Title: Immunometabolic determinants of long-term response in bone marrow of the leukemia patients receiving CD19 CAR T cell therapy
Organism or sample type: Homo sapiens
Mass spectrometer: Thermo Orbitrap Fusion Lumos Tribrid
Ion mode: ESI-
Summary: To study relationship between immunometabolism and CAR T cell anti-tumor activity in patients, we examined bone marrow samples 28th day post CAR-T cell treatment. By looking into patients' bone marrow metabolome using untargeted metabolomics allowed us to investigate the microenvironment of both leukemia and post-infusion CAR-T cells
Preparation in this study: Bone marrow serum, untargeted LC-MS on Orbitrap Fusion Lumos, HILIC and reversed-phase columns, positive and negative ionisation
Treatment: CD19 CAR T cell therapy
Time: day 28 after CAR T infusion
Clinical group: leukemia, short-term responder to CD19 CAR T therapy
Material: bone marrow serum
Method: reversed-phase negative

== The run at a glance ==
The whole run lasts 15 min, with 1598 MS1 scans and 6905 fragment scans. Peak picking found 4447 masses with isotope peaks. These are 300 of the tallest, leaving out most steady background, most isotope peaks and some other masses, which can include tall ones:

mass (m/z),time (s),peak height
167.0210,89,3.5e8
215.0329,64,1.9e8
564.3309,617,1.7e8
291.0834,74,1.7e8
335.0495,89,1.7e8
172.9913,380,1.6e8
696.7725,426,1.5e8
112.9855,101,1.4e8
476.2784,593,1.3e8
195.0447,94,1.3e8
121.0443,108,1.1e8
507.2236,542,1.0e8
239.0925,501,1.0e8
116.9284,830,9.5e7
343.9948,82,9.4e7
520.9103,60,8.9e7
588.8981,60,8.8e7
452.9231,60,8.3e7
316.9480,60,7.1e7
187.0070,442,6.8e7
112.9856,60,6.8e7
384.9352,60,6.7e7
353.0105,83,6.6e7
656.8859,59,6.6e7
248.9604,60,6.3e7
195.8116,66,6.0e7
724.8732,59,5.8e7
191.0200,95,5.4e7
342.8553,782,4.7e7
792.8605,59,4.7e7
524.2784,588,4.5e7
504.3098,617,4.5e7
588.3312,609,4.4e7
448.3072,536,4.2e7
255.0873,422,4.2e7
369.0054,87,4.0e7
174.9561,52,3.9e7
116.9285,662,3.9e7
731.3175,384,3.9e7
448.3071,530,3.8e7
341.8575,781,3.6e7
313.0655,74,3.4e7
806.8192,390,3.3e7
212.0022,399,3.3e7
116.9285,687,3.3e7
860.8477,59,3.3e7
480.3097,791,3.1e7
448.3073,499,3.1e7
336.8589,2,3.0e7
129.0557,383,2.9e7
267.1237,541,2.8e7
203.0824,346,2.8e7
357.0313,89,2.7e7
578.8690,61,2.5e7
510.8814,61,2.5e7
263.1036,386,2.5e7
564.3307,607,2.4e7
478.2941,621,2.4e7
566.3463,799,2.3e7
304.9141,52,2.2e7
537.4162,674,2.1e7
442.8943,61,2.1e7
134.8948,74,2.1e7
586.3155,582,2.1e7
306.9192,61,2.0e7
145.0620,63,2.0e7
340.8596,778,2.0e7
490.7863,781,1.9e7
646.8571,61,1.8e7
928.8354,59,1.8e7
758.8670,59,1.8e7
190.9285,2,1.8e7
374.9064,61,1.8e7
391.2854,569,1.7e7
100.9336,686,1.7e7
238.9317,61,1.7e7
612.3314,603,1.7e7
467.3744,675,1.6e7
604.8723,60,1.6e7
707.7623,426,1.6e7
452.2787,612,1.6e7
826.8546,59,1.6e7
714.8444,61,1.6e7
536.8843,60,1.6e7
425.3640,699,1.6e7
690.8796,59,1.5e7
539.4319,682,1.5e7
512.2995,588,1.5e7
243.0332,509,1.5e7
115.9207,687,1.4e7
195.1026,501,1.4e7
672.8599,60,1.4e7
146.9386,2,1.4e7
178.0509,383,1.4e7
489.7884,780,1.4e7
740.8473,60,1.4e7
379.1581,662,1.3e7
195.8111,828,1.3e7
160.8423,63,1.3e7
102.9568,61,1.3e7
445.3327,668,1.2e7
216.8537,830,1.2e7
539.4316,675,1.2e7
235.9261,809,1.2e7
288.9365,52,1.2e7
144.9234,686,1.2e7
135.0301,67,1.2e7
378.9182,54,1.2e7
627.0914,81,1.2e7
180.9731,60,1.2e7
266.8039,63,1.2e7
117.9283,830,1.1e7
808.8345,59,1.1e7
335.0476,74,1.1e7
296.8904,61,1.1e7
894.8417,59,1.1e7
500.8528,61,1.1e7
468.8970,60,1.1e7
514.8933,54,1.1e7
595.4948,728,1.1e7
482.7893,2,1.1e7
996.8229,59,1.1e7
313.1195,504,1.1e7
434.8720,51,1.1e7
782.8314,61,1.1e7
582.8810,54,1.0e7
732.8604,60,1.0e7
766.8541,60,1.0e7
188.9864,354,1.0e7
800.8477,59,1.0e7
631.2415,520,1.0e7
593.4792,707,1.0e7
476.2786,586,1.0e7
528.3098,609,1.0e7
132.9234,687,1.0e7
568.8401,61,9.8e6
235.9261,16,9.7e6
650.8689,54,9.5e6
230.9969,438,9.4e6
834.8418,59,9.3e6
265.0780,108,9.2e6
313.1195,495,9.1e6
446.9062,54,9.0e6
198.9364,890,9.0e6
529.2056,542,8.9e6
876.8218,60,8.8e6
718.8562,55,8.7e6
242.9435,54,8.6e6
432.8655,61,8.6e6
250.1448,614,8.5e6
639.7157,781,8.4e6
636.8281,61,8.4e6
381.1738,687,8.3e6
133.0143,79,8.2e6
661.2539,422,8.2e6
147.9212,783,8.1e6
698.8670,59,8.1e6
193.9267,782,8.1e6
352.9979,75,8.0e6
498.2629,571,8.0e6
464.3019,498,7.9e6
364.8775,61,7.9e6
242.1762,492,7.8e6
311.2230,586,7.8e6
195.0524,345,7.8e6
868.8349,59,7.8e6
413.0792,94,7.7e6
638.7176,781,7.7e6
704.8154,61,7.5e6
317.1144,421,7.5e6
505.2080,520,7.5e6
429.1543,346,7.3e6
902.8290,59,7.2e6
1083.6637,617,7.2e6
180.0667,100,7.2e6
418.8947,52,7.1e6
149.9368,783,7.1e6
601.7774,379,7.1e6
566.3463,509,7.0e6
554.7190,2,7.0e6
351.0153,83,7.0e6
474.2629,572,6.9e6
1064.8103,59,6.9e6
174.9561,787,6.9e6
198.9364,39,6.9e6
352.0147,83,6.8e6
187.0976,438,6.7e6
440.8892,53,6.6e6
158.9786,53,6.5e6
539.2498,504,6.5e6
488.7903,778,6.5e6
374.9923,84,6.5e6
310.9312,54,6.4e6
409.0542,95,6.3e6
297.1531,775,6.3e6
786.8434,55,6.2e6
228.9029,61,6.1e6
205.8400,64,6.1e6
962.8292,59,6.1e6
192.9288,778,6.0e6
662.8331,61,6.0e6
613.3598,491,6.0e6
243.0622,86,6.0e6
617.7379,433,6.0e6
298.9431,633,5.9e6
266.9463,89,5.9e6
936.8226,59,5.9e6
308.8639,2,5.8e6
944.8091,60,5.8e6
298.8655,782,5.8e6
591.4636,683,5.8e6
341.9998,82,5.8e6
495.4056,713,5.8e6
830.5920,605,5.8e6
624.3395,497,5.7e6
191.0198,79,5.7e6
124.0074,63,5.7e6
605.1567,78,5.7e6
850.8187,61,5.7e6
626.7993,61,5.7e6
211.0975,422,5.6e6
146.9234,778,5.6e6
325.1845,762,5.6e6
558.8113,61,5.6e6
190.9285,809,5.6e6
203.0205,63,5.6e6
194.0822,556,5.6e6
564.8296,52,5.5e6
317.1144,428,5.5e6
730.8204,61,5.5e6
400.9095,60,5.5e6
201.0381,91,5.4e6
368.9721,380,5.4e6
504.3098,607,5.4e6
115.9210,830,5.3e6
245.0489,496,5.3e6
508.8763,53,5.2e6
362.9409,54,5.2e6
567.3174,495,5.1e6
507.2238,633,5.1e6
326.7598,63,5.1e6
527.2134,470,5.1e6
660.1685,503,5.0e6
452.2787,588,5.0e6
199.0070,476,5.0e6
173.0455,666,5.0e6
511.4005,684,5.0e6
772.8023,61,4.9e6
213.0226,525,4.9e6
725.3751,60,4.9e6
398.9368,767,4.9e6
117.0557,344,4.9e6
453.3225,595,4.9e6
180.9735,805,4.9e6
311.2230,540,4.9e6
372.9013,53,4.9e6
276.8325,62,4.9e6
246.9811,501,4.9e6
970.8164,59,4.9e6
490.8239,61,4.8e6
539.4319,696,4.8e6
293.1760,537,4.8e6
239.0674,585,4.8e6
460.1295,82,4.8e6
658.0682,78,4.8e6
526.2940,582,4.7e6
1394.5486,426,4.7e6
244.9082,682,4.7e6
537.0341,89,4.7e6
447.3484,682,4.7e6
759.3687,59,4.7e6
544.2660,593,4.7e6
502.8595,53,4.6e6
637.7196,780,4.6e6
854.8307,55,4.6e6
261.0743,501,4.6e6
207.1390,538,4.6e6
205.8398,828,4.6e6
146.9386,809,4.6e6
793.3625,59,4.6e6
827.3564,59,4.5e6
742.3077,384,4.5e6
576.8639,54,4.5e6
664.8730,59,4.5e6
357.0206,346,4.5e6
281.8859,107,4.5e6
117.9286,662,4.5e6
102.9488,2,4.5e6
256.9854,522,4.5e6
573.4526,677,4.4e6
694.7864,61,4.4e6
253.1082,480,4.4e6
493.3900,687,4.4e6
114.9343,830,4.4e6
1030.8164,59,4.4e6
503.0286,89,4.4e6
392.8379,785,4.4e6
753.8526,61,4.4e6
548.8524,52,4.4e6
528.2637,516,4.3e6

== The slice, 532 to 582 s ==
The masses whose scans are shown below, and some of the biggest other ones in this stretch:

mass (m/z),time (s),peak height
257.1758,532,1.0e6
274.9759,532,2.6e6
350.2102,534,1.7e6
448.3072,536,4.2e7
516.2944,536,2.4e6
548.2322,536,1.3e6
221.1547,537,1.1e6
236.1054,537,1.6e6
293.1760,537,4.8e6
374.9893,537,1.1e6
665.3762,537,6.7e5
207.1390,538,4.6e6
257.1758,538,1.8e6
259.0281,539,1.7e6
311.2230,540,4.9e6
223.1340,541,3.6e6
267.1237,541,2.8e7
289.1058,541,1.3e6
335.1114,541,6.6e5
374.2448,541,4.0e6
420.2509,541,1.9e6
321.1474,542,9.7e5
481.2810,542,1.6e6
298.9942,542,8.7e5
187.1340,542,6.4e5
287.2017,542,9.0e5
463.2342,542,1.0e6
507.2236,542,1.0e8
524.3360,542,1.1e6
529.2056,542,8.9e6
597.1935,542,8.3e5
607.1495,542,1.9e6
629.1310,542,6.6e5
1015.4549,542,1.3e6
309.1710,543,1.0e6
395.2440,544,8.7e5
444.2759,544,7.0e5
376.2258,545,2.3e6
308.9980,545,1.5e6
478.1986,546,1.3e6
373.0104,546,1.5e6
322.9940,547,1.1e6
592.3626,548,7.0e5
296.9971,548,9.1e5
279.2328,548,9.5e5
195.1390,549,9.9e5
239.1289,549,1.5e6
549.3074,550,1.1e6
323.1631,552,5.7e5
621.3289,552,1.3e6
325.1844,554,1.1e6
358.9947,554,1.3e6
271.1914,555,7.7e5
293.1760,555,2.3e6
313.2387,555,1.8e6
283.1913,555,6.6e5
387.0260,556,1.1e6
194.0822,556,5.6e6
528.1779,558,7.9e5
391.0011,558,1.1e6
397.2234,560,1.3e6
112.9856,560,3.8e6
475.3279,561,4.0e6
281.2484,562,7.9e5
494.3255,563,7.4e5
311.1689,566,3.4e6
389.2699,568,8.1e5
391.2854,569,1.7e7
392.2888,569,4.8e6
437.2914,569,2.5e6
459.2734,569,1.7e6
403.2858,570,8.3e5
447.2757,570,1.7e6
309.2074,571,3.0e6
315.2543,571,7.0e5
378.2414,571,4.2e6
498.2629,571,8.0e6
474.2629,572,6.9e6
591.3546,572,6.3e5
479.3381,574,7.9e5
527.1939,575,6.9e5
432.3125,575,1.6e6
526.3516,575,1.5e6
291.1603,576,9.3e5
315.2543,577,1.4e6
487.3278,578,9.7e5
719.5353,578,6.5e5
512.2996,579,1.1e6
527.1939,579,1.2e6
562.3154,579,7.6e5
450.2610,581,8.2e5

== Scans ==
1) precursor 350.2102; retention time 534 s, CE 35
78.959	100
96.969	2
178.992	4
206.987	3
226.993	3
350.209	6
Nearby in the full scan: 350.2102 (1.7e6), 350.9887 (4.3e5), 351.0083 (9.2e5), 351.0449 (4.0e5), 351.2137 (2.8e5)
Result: Ion C16H33NO5P-, likely [M-H]- of C16H34NO5P; structure open. (p = 0.98). Likely class: Organic phosphoric acids and derivatives.
Fragment ions:
  78.959 O3P-
  350.209 precursor

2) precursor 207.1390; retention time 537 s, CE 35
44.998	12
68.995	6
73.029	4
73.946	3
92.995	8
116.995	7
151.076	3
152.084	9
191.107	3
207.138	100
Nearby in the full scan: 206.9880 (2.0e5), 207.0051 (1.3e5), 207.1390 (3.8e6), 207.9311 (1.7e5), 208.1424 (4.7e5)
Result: Ion C13H19O2-, likely [M-H]- of C13H20O2; structure open. (p = 0.86).
Fragment ions:
  44.998 CHO2-
  73.029 C3H5O2-
  151.076 C9H11O2- loss of C4H8
  152.084 C9H12O2-•
  191.107 C12H15O2- loss of CH4
  207.138 precursor

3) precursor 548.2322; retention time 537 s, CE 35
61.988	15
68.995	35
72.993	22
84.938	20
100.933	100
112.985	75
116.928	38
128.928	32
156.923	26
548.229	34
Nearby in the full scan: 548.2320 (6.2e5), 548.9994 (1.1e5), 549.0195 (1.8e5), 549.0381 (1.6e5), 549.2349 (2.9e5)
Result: No annotation.

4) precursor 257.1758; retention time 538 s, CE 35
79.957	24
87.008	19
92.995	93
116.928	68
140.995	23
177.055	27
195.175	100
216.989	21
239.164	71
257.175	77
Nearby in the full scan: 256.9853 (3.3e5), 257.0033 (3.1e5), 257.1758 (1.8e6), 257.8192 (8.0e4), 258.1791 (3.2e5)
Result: Ion C14H25O4-, likely [M-H]- of C14H26O4; structure open. Some main peaks are unassigned, so the spectrum may be mixed.

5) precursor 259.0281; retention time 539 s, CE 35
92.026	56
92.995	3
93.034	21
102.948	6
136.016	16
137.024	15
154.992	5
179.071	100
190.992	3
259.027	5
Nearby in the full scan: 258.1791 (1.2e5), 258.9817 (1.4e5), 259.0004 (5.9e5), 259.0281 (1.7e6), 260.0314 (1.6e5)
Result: Ion C10H11O6S-, likely [M-H]- of C10H12O6S; structure open. (p = 0.97). Likely class: Benzene and substituted derivatives.
Chance of each structure for C10H12O6S [M-H]-:
  propyl 4-hydroxybenzoate sulfate, CCCOC(=O)c1ccc(OS(=O)(=O)O)cc1, p=50%
  none of these, p=50%
Fragment ions:
  92.026 C6H4O-•
  93.034 C6H5O-
  136.016 C7H4O3-•
  137.024 C7H5O3-
  179.071 C10H11O3- loss of SO3
  259.027 precursor

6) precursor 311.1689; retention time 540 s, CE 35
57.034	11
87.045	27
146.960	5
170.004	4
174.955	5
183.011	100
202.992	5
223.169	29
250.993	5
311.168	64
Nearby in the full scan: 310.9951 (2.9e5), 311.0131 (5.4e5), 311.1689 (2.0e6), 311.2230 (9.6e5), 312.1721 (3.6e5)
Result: Ion C17H27O3S-, likely [M-H]- of C17H28O3S; structure open. (p = 0.83). Likely class: Benzene and substituted derivatives.
Chance of each structure for C17H28O3S [M-H]-:
  4-undecylbenzenesulfonic acid, CCCCCCCCCCCc1ccc(S(=O)(=O)O)cc1, p=10%
  none of these, p=90%
Fragment ions:
  57.034 C3H5O-
  87.045 C4H7O2-
  183.011 C8H7O3S-
  223.169 C14H23O2- loss of C3H4OS
  311.168 precursor

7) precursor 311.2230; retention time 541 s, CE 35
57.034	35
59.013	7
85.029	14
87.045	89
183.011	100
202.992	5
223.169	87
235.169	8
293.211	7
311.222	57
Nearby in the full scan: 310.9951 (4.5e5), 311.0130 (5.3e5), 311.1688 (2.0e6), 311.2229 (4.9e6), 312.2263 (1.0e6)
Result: Composition C18H31O4-; not identified further. (p = 1.00).
Fragment ions:
  57.034 C3H5O-
  59.013 C2H3O2-
  85.029 C4H5O2-
  87.045 C4H7O2-
  223.169 C14H23O2- loss of C4H8O2
  235.169 C15H23O2- loss of C3H8O2
  293.211 C18H29O3- loss of H2O
  311.222 precursor

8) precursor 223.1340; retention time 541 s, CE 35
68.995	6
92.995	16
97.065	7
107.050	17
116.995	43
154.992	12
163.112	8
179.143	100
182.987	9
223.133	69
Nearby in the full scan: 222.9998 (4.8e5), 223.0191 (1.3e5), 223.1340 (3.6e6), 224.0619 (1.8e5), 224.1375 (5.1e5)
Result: Ion C13H19O3-, likely [M-H]- of C13H20O3; structure open. (p = 0.98).
Fragment ions:
  97.065 C6H9O-
  107.050 C7H7O-
  163.112 C11H15O- loss of C2H4O2
  179.143 C12H19O- loss of CO2
  223.133 precursor

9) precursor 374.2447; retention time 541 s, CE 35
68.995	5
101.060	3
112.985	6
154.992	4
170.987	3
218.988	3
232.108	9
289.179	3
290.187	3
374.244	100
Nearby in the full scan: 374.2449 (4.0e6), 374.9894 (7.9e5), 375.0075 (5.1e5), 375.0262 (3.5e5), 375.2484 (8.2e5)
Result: Ion formula probably C21H32N3O3-.

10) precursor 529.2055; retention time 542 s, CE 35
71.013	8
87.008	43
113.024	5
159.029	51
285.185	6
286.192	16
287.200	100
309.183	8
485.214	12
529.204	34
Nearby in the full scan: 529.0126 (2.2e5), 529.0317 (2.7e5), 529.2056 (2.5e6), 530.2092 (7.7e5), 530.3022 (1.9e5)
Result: Ion C26H34NaO10-, likely [M+Na-2H]- of C26H36O10; structure open. This ion alone may not settle the call. (p = 0.92).
Fragment ions:
  71.013 C3H3O2-
  87.008 C3H3O3-
  113.024 C5H5O3-
  159.029 C6H7O5-
  285.185 C19H25O2-
  286.192 C19H26O2-•
  287.200 C19H27O2-
  309.183 C19H26NaO2-
  485.214 C25H34NaO8- loss of CO2
  529.204 precursor

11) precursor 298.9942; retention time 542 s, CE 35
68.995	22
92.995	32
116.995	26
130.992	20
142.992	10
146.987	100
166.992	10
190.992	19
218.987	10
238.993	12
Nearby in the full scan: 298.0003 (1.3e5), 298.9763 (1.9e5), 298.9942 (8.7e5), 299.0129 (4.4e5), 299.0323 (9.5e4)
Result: Not annotated.

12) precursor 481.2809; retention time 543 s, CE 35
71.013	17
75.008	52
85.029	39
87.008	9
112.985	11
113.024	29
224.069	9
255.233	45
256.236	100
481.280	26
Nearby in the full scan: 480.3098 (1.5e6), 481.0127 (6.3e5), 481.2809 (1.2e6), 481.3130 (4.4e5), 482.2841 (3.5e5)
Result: Composition C26H41O8-; not identified further. A better scan would help confirm this. The spectrum may be mixed.

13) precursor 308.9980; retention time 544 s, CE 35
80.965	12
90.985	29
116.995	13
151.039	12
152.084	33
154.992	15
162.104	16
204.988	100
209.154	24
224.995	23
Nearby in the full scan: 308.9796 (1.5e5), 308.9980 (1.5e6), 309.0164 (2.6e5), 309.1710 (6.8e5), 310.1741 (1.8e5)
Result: Unknown.

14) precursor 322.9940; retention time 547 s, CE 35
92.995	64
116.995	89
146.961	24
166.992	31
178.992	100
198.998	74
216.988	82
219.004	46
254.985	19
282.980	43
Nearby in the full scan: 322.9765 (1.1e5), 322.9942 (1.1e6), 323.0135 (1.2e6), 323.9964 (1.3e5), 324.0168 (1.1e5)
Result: Not annotated. The spectrum may be mixed.

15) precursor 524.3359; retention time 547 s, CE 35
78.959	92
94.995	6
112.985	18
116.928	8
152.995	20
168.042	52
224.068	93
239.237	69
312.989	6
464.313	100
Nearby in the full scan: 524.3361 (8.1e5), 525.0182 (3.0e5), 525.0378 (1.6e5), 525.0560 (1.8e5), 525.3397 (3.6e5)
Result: Ion C25H51NO8P-, likely [M+HCOO]- of C24H50NO6P; structure open. (p = 0.92) Likely class: Glycerophospholipids. The spectrum may be mixed.
Fragment ions:
  78.959 O3P-
  152.995 C3H6O5P-
  168.042 C4H11NO4P-
  224.068 C7H15NO5P-
  239.237 C16H31O-
  464.313 C23H47NO6P- loss of C2H4O2

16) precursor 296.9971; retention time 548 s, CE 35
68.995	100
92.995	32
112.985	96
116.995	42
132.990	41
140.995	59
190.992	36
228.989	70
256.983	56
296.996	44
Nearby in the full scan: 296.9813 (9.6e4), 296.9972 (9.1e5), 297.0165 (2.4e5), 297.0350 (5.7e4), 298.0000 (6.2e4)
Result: Unassigned.

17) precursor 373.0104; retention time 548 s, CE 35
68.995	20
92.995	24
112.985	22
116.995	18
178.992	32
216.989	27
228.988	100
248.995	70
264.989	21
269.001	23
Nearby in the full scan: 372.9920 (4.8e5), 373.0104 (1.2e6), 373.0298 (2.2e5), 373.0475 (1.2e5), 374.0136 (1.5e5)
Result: No annotation.

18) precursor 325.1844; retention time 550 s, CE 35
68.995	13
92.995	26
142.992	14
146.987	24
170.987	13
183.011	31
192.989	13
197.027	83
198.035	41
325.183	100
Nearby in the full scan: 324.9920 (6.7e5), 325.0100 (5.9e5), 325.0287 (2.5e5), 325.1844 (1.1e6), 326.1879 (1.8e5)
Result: Ion C18H29O3S-, likely [M-H]- of C18H30O3S; structure open. The spectrum may be mixed.

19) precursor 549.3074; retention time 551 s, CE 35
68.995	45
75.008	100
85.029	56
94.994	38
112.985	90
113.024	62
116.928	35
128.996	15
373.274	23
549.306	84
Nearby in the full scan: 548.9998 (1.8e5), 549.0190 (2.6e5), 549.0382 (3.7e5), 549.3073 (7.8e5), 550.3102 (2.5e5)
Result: Ion formula probably C30H45O9-. Some main peaks are unassigned, so the spectrum may be mixed. The spectrum may be mixed.

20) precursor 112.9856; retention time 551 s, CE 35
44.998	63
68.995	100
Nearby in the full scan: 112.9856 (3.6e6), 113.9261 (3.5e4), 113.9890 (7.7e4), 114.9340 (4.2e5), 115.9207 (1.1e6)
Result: Likely Trifluoroacetic acid, O=C(O)C(F)(F)F (C2HF3O2, [M-H]-). (p = 0.81). Likely class: Carboxylic acids and derivatives.
Chance of each structure for C2HF3O2 [M-H]-:
  Trifluoroacetic acid, O=C(O)C(F)(F)F, p=81%
  none of these, p=19%
Fragment ions:
  68.995 CF3- loss of CO2

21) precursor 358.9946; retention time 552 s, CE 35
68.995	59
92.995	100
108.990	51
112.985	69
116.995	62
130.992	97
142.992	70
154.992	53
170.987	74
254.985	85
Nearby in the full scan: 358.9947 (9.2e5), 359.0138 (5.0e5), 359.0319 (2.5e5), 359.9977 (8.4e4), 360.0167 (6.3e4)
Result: Likely metal adduct ion. (p = 0.78) The spectrum may be mixed.

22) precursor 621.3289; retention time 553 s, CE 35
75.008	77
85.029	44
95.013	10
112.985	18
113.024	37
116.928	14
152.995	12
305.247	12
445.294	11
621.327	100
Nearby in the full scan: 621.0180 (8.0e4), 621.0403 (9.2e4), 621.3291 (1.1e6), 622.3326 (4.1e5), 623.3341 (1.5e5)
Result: Ion C33H49O11-, likely [M-H]- of C33H50O11; structure open. (p = 0.82).
Fragment ions:
  75.008 C2H3O3-
  85.029 C4H5O2-
  95.013 C5H3O2-
  113.024 C5H5O3-
  305.247 C20H33O2-
  445.294 C27H41O5-
  621.327 precursor

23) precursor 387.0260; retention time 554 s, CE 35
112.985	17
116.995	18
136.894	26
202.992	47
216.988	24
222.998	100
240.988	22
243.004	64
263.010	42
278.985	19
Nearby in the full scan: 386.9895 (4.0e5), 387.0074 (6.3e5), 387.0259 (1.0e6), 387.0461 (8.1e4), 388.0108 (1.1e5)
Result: Unassigned. The spectrum may be mixed.

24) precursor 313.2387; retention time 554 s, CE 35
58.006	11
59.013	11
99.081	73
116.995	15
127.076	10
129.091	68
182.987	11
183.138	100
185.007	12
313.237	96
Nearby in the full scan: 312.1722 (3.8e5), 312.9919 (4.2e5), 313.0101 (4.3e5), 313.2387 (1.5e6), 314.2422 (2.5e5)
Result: Composition C18H33O4-; not identified further. (p = 1.00).
Fragment ions:
  59.013 C2H3O2-
  99.081 C6H11O-
  127.076 C7H11O2-
  129.091 C7H13O2-
  183.138 C11H19O2-
  313.237 precursor

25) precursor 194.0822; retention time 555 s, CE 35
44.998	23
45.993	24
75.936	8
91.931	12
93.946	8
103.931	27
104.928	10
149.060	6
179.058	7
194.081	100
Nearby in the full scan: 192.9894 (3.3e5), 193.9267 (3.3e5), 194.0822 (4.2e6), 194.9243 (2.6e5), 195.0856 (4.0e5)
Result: Ion C10H12NO3-, likely [M-H]- of C10H13NO3; structure open.

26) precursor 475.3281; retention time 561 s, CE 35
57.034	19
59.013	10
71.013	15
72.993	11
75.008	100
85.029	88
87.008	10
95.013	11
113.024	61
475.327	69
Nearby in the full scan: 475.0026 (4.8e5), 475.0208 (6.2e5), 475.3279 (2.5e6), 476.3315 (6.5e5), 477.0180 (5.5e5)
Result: Composition C25H47O8-; not identified further. (p = 0.96).
Fragment ions:
  57.034 C3H5O-
  59.013 C2H3O2-
  71.013 C3H3O2-
  72.993 C2HO3-
  75.008 C2H3O3-
  85.029 C4H5O2-
  87.008 C3H3O3-
  95.013 C5H3O2-
  113.024 C5H5O3-
  475.327 precursor

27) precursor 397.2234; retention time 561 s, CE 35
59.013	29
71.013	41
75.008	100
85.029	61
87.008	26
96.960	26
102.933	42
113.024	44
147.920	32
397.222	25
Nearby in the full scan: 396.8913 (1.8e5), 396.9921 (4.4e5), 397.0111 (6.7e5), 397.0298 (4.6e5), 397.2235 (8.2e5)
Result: Ion C21H33O7-, likely [M-H]- of C21H34O7; structure open. (p = 0.94).
Chance of each structure for C21H34O7 [M-H]-:
  CC1=CC(OC2OC(C(=O)O)C(O)C(O)C2O)C2C(C)CCC(C(C)C)C2C1, p=16%
  CC(C)=CCCC(C)=CCCC(C)=CCOC1OC(C(=O)O)C(O)C(O)C1O, p=8%
  none of these, p=76%
Fragment ions:
  59.013 C2H3O2-
  71.013 C3H3O2-
  75.008 C2H3O3-
  85.029 C4H5O2-
  87.008 C3H3O3-
  113.024 C5H5O3-
  397.222 precursor

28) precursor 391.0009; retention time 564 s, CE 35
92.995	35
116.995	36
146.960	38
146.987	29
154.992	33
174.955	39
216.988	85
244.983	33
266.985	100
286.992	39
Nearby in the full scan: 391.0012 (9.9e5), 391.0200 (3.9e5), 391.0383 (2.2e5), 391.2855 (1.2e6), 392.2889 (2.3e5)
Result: No confident match or formula. The spectrum may be mixed.

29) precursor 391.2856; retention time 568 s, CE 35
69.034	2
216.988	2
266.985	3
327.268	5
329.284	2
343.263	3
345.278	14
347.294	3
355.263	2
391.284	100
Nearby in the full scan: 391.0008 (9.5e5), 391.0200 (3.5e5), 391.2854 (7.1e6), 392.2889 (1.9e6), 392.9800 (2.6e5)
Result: Composition C24H39O4-; not identified further. (p = 1.00). Likely class: Steroids and steroid derivatives.
Fragment ions:
  69.034 C4H5O-
  327.268 C23H35O- loss of CH2O2 + H2O
  329.284 C23H37O- loss of CH2O3
  343.263 C23H35O2- loss of CH4O2
  345.278 C23H37O2- loss of CH2O2
  347.294 C23H39O2- loss of CO2
  355.263 C24H35O2- loss of 2 H2O
  391.284 precursor

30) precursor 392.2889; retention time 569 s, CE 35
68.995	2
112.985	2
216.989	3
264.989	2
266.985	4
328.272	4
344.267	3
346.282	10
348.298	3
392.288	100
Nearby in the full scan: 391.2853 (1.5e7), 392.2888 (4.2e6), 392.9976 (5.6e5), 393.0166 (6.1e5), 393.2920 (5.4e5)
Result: Composition C24H39O4-; not identified further. What was isolated is the M+1 isotope of that ion.

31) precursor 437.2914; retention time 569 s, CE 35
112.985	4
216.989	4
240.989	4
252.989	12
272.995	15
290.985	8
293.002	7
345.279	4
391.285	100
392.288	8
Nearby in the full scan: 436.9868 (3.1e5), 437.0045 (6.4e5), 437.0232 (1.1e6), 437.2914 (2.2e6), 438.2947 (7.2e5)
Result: Comes out with scan 29, and together they fit one molecule, C24H40O4, as [M-H]- there and [M+HCOO]- here. That would make the ion C25H41O6-.

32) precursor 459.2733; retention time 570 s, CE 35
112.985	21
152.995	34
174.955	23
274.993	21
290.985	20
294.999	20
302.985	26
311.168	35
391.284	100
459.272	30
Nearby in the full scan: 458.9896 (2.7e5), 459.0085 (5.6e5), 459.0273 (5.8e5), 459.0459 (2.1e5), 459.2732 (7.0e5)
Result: Comes out with scan 29, and the two masses fit one molecule, C24H40O4, as [M-H]- there and [M-H+HCOONa]- here. So this ion is probably C25H40NaO6-.

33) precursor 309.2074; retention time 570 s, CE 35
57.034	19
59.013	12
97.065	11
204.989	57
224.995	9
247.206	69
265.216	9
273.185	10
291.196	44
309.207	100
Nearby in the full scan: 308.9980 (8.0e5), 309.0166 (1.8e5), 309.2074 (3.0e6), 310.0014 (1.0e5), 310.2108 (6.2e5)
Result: Ion C18H29O4-, likely [M-H]- of C18H30O4; structure open. (p = 0.97).
Fragment ions:
  57.034 C3H5O-
  59.013 C2H3O2-
  97.065 C6H9O-
  247.206 C17H27O- loss of CH2O3
  265.216 C17H29O2- loss of CO2
  273.185 C18H25O2- loss of 2 H2O
  309.207 precursor

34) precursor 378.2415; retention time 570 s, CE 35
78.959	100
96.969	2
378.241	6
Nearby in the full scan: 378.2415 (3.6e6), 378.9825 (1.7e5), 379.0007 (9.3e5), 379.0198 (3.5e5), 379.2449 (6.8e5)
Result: Probably SPBP 18:1;O2, C18H38NO5P, as [M-H]-. (p = 0.87).
Fragment ions:
  78.959 O3P-
  378.241 precursor

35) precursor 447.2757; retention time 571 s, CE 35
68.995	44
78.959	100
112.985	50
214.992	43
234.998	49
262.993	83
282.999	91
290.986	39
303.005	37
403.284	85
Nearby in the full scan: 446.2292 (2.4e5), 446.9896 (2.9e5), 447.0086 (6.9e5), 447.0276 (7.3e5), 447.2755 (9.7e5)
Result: Ion formula probably C26H39O6-. A better scan would help confirm this. Some main peaks are unassigned, so the spectrum may be mixed. The spectrum may be mixed.

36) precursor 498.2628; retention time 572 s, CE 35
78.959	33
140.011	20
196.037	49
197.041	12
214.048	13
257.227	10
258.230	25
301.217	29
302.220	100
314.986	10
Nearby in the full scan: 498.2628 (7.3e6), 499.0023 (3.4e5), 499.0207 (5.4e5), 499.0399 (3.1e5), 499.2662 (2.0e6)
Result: Fragments are those of a lysophosphatidylethanolamine. Mass fits LPE 20:5, C25H42NO7P, as [M-H]-.
Fragment ions:
  78.959 O3P-
  140.011 C2H7NO4P-
  196.037 C5H11NO5P-
  214.048 C5H13NO6P-
  257.227 C19H29-

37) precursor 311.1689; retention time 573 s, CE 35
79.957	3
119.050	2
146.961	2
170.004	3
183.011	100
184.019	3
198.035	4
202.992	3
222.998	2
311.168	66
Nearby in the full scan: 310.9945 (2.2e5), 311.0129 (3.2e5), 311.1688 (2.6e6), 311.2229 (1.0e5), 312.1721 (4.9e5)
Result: Ion C17H27O3S-, likely [M-H]- of C17H28O3S; structure open. (p = 0.97). Likely class: Benzene and substituted derivatives.
Chance of each structure for C17H28O3S [M-H]-:
  4-undecan-3-ylbenzenesulfonic acid, CCCCCCCCC(CC)c1ccc(S(=O)(=O)O)cc1, p=13%
  4-undecan-6-ylbenzenesulfonic acid, CCCCCC(CCCCC)c1ccc(S(=O)(=O)O)cc1, p=11%
  C11-LAS, CCCCCCC(CCCC)c1ccc(S(=O)(=O)O)cc1, p=7%
  4-undecan-2-ylbenzenesulfonic acid, CCCCCCCCCC(C)c1ccc(S(=O)(=O)O)cc1, p=7%
  none of these, p=62%
Fragment ions:
  183.011 C8H7O3S-
  311.168 precursor

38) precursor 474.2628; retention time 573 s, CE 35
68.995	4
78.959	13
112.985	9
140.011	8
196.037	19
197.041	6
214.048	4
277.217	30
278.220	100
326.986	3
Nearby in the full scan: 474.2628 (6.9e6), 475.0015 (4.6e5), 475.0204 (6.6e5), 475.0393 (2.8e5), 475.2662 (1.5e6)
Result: LPE 18:3, C23H42NO7P, [M-H]-; lysophosphatidylethanolamine by its class-specific fragments.
Fragment ions:
  78.959 O3P-
  140.011 C2H7NO4P-
  196.037 C5H11NO5P-
  277.217 C18H29O2-

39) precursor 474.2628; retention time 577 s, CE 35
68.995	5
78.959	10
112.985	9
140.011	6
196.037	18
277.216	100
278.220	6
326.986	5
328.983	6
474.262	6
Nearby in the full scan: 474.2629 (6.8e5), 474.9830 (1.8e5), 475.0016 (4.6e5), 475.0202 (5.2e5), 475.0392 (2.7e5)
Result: Probably LPE 18:3, C23H42NO7P, as [M-H]-. (p = 0.75) The spectrum may be mixed.
Fragment ions:
  78.959 O3P-
  140.011 C2H7NO4P-
  196.037 C5H11NO5P-
  277.216 C18H29O2-
  474.262 precursor

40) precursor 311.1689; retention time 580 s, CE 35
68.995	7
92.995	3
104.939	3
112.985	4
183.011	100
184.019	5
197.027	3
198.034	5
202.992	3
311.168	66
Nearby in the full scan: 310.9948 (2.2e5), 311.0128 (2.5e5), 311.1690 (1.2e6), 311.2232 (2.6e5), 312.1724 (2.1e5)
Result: Ion C17H27O3S-, likely [M-H]- of C17H28O3S; structure open. (p = 0.96). Likely class: Benzene and substituted derivatives.
Chance of each structure for C17H28O3S [M-H]-:
  4-undecan-3-ylbenzenesulfonic acid, CCCCCCCCC(CC)c1ccc(S(=O)(=O)O)cc1, p=13%
  4-undecan-6-ylbenzenesulfonic acid, CCCCCC(CCCCC)c1ccc(S(=O)(=O)O)cc1, p=11%
  C11-LAS, CCCCCCC(CCCC)c1ccc(S(=O)(=O)O)cc1, p=7%
  4-undecan-2-ylbenzenesulfonic acid, CCCCCCCCCC(C)c1ccc(S(=O)(=O)O)cc1, p=7%
  none of these, p=62%
Fragment ions:
  183.011 C8H7O3S-
  311.168 precursor

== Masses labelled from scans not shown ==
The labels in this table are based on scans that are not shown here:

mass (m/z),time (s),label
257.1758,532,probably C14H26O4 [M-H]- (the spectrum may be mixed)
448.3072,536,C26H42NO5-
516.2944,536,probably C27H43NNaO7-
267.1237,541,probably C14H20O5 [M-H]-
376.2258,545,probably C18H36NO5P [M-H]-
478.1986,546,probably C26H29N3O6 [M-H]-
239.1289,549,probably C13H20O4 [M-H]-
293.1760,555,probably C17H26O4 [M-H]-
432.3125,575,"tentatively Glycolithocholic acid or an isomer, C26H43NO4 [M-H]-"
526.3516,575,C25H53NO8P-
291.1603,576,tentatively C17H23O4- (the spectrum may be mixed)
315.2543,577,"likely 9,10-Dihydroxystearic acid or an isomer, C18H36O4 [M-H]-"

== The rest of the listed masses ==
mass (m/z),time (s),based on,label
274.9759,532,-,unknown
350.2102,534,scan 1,probably C16H34NO5P [M-H]-
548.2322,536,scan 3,unknown
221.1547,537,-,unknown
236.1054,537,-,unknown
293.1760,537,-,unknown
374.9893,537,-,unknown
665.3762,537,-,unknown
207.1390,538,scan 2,probably C13H20O2 [M-H]-
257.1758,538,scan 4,probably C14H26O4 [M-H]- (the spectrum may be mixed)
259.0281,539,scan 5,probably C10H12O6S [M-H]-
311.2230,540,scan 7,C18H31O4-
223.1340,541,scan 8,probably C13H20O3 [M-H]-
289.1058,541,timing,probably [M+Na-2H]- of the molecule that gives 267.1237 (C14H20O5)
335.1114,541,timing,probably [M-H+HCOONa]- of the molecule that gives 267.1237 (C14H20O5)
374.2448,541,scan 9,tentatively C21H32N3O3-
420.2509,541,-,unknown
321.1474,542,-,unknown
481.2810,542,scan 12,probably C26H41O8- (the spectrum may be mixed)
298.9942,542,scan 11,unknown
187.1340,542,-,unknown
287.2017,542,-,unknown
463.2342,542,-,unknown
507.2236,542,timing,probably [M-H]- of the molecule that gives 529.2056 (C26H36O10)
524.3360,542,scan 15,probably C24H50NO6P [M+HCOO]- (the spectrum may be mixed)
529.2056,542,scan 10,probably C26H36O10 [M+Na-2H]-
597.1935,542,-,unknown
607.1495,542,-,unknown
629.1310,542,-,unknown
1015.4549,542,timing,probably [2M-H]- of the molecule that gives 529.2056 (C26H36O10)
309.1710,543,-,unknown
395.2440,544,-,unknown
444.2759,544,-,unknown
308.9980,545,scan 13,unknown
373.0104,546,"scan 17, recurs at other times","unknown (perhaps background, or a peak's tail)"
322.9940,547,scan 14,unknown
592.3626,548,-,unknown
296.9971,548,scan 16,unknown
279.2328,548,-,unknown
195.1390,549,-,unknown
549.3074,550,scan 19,tentatively C30H45O9- (the spectrum may be mixed)
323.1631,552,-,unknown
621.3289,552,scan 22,probably C33H50O11 [M-H]-
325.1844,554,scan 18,probably C18H30O3S [M-H]- (the spectrum may be mixed)
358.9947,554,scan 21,probably a metal adduct ion
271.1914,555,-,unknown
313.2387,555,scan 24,C18H33O4-
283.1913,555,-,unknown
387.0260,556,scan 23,unknown
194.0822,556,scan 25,probably C10H13NO3 [M-H]-
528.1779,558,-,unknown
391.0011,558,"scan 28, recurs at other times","unknown (perhaps background, or a peak's tail)"
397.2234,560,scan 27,probably C21H34O7 [M-H]-
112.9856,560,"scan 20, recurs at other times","likely Trifluoroacetic acid, C2HF3O2 [M-H]-, usually a lab contaminant (perhaps background, or a peak's tail)"
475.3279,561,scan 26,C25H47O8-
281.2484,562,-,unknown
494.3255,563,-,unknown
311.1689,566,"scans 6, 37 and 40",probably C17H28O3S [M-H]-
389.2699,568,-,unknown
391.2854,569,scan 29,"C24H39O4-, which with 437.2914 and 459.2734 fits [M-H]- of C24H40O4"
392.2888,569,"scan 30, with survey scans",probably an isotope peak of 391.2854
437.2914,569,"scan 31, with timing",probably [M+HCOO]- of the molecule that gives 391.2854 (C24H40O4)
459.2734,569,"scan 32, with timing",probably [M-H+HCOONa]- of the molecule that gives 391.2854 (C24H40O4)
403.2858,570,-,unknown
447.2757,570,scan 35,tentatively C26H39O6- (the spectrum may be mixed)
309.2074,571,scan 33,probably C18H30O4 [M-H]-
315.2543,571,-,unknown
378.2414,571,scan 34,"likely SPBP 18:1;O2, C18H38NO5P [M-H]-"
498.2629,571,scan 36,"LPE 20:5, C25H42NO7P [M-H]-"
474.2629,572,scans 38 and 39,"LPE 18:3, C23H42NO7P [M-H]-"
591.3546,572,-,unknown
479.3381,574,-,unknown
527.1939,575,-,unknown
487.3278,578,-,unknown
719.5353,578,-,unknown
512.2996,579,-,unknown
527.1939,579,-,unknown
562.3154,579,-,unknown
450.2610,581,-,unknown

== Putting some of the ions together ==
- At 541 s, 3 masses probably come from one molecule, C14H20O5: 267.1237 [M-H]-, 289.1058 [M+Na-2H]- and 335.1114 [M-H+HCOONa]-.
- At 542 s, 3 masses probably come from one molecule, C26H36O10: 529.2056 [M+Na-2H]-, 507.2236 [M-H]- and 1015.4549 [2M-H]-.
- At 569 s, 3 masses probably come from one molecule, C24H40O4: 391.2854 [M-H]-, 437.2914 [M+HCOO]- and 459.2734 [M-H+HCOONa]-.